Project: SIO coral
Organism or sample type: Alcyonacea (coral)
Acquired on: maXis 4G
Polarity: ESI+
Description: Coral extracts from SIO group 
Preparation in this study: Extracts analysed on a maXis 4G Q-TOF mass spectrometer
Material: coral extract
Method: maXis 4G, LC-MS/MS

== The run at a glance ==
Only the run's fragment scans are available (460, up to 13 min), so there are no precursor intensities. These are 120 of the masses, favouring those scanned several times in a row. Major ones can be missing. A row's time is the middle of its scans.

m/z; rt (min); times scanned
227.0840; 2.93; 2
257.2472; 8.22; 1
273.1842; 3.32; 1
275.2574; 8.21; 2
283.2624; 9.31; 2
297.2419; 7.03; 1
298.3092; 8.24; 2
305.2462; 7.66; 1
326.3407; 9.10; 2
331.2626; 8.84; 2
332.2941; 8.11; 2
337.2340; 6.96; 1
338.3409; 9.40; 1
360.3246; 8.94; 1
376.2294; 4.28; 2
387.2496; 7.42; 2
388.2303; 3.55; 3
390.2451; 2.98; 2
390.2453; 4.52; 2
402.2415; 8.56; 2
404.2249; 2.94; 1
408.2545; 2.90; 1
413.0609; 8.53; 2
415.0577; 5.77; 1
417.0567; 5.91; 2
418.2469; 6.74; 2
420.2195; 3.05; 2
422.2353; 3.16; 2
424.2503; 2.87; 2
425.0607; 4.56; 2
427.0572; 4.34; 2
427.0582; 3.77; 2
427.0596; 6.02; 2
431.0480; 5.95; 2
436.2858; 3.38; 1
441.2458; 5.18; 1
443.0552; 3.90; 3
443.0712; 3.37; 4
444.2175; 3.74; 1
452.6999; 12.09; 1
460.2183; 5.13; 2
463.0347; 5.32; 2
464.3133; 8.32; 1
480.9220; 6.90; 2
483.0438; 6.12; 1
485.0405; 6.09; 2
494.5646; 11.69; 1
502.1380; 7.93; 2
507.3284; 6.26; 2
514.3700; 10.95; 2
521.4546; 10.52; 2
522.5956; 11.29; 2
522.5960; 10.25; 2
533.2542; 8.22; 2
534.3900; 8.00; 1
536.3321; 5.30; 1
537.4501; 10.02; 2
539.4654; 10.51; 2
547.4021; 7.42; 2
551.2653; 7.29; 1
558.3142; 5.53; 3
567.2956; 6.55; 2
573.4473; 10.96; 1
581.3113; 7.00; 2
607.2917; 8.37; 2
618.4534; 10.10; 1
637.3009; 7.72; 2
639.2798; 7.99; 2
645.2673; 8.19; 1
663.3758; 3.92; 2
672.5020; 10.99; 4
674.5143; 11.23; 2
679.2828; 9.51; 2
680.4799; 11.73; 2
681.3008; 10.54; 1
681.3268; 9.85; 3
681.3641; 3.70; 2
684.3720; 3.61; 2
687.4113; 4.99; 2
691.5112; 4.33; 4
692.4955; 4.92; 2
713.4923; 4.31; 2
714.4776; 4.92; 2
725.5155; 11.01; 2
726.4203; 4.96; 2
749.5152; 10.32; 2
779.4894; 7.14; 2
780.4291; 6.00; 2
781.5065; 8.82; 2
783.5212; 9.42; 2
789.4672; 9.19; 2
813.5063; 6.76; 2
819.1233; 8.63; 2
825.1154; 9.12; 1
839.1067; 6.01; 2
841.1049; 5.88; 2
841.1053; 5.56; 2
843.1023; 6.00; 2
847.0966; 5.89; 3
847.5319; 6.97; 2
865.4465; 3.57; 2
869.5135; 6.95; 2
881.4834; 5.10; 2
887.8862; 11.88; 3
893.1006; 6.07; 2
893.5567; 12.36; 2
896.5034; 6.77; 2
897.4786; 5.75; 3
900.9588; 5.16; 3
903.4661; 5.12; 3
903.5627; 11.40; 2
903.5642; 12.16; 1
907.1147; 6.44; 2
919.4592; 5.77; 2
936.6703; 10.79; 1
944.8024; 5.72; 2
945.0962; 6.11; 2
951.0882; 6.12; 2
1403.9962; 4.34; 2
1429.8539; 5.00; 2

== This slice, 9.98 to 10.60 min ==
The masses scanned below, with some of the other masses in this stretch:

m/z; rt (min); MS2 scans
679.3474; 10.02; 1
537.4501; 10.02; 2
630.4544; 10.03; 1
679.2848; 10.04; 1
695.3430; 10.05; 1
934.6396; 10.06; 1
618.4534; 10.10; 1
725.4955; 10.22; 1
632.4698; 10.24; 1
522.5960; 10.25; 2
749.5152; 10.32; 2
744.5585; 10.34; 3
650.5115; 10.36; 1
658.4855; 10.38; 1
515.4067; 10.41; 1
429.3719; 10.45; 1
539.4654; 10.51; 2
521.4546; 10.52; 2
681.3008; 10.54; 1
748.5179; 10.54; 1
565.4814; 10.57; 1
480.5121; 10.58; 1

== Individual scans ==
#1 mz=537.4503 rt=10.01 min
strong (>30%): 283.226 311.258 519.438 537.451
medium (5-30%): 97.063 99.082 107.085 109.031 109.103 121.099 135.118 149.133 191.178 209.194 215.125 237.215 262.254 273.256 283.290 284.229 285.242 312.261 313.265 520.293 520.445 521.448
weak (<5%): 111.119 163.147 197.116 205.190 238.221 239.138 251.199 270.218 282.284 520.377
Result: Tentative composition C33H61O5+.
Peak assignments:
- m/z 107.085 C8H11+
- m/z 163.147 C12H19+
- m/z 191.178 C14H23+
- m/z 197.116 C11H17O3+
- m/z 273.256 C20H33+
- m/z 283.226 C17H31O3+
- m/z 285.242 C17H33O3+
- m/z 311.258 C19H35O3+
- m/z 519.438 C33H59O4+
- m/z 520.445 C33H60O4+•
- m/z 537.451 C33H61O5+ precursor

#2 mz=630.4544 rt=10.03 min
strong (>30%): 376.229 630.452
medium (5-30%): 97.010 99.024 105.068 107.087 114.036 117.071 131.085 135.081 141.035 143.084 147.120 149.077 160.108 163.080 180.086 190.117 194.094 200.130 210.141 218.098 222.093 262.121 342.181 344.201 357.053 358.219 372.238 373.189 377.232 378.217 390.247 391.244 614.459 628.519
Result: Small ions: 131.085 C10H11+. Formula: undetermined. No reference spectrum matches.

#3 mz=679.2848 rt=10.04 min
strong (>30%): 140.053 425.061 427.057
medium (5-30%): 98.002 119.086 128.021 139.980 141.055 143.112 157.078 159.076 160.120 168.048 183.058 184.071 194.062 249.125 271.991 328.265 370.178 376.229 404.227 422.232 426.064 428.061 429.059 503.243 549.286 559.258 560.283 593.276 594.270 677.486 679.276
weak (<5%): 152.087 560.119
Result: Small ions: 159.076 C6H11N2O3+, 119.086 C9H11+. Formula: undetermined. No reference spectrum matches.

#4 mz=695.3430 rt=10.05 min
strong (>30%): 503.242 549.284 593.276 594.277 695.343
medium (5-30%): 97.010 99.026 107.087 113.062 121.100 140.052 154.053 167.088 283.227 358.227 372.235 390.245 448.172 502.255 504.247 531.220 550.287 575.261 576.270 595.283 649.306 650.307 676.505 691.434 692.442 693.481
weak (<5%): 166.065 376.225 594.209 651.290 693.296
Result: Neutral losses: C6H10O4 to 549.284. Small ions: 121.100 C9H13+. Formula: undetermined. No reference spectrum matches.

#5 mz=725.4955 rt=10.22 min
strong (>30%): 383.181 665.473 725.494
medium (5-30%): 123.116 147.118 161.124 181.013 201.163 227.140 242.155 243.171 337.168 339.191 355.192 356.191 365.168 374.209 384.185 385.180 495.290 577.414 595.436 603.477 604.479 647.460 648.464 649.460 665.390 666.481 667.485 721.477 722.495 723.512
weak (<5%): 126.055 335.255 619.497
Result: Tentative composition C42H70NaO8+.
Peak assignments:
- m/z 123.116 C9H15+
- m/z 181.013 C8H5O5+
- m/z 201.163 C15H21+
- m/z 227.140 C14H20NaO+
- m/z 243.171 C15H24NaO+
- m/z 335.255 C19H36NaO3+
- m/z 339.191 C20H28NaO3+
- m/z 374.209 C22H30O5+•
- m/z 383.181 C21H28NaO5+
- m/z 495.290 C25H44NaO8+
- m/z 595.436 C38H59O5+
- m/z 603.477 C41H63O3+
- m/z 647.460 C40H64NaO5+
- m/z 649.460 C36H66NaO8+
- m/z 665.473 C40H66NaO6+
- m/z 725.494 C42H70NaO8+ precursor

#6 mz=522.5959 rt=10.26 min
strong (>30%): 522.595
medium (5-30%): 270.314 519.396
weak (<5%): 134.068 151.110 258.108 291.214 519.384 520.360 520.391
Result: Composition C36H76N+; not identified further.

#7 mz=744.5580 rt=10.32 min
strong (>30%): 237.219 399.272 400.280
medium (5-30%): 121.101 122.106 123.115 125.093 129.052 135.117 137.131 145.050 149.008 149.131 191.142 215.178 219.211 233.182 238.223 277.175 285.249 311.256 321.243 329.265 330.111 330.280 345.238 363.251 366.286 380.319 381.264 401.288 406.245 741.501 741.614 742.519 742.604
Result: Small ions: 135.117 C10H15+, 121.101 C9H13+. Formula: undetermined. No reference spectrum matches.

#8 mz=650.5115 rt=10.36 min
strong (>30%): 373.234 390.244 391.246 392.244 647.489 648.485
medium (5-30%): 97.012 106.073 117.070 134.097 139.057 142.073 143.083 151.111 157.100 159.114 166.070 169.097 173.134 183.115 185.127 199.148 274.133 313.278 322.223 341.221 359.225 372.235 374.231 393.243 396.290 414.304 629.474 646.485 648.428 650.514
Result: Tentative composition C35H73NO7P+.

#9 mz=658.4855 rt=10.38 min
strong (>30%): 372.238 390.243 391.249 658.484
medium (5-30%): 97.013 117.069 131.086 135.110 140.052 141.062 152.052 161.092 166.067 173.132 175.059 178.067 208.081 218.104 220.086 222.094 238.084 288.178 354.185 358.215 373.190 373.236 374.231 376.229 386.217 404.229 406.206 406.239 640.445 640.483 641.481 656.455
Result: Small ions: 173.132 C13H17+, 131.086 C10H11+, 117.069 C9H9+. Formula: undetermined. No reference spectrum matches.

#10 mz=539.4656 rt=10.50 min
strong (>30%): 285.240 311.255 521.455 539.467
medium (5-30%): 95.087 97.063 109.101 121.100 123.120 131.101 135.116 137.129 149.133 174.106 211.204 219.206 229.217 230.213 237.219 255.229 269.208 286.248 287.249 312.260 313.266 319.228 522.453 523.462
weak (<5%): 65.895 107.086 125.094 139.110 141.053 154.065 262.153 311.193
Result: Likely formula C33H62O5 ([M+H]+, ion C33H63O5+). Likely class: Glycerolipids.
Peak assignments:
- m/z 109.101 C8H13+
- m/z 121.100 C9H13+
- m/z 135.116 C10H15+
- m/z 149.133 C11H17+
- m/z 285.240 C17H33O3+
- m/z 311.255 C19H35O3+
- m/z 521.455 C33H61O4+
- m/z 539.467 C33H63O5+ precursor

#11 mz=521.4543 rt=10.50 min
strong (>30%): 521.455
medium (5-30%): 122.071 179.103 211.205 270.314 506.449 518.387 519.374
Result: Tentative composition C33H61O4+. This ion alone may not settle the call.

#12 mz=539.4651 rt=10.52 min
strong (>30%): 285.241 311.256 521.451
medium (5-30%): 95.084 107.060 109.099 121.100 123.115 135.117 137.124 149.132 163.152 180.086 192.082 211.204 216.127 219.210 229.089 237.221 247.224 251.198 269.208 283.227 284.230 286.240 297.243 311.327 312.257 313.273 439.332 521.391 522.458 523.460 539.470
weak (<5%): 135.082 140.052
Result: Likely formula C33H62O5 ([M+H]+, ion C33H63O5+). Likely class: Glycerolipids.
Peak assignments:
- m/z 95.084 C7H11+
- m/z 121.100 C9H13+
- m/z 135.117 C10H15+
- m/z 149.132 C11H17+
- m/z 211.204 C14H27O+
- m/z 219.210 C16H27+
- m/z 237.221 C16H29O+
- m/z 283.227 C17H31O3+
- m/z 285.241 C17H33O3+
- m/z 311.256 C19H35O3+
- m/z 313.273 C19H37O3+
- m/z 539.470 C33H63O5+ precursor

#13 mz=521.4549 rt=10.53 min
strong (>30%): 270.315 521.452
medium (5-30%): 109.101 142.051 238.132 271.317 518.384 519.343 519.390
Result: Composition C33H61O4+; not identified further. This ion alone may not settle the call. Some main peaks are unassigned, so the spectrum may be mixed.

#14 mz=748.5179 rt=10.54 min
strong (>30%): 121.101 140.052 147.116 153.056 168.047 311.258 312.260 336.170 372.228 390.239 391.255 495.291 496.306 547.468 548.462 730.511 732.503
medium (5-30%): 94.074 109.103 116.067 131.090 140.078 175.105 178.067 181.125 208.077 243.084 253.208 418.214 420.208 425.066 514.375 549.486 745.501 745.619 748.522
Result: Small ions: 147.116 C11H15+, 121.101 C9H13+. Formula: undetermined. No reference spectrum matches.

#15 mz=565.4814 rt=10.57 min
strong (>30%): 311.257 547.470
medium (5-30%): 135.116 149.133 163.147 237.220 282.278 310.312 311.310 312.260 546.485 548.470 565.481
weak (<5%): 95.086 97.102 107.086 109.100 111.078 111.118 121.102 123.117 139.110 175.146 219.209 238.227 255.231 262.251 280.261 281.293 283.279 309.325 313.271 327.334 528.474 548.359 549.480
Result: Likely formula C35H64O5 ([M+H]+, ion C35H65O5+). Likely class: Glycerolipids.
Peak assignments:
- m/z 107.086 C8H11+
- m/z 135.116 C10H15+
- m/z 149.133 C11H17+
- m/z 163.147 C12H19+
- m/z 237.220 C16H29O+
- m/z 311.257 C19H35O3+
- m/z 547.470 C35H63O4+
- m/z 565.481 C35H65O5+ precursor

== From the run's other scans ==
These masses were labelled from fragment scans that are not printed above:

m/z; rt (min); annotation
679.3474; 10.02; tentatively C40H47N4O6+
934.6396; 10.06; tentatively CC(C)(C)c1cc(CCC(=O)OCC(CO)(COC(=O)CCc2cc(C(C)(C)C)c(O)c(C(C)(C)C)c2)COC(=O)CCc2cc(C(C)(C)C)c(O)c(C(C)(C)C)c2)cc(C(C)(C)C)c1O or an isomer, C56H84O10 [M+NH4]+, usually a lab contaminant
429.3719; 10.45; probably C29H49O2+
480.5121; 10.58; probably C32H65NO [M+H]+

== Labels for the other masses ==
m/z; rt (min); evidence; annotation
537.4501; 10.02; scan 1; tentatively C33H61O5+
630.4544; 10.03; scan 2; unlabelled
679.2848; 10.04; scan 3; unlabelled
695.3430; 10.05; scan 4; unlabelled
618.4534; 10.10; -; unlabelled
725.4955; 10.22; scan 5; tentatively C42H70NaO8+
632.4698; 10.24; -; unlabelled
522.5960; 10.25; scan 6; probably C36H76N+
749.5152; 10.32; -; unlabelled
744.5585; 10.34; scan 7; unlabelled
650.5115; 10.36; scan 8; tentatively C35H73NO7P+
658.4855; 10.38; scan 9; unlabelled
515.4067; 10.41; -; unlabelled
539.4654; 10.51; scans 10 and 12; probably C33H62O5 [M+H]+
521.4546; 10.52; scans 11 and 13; tentatively C33H61O4+
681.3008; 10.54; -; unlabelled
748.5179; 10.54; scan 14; unlabelled
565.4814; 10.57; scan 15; probably C35H64O5 [M+H]+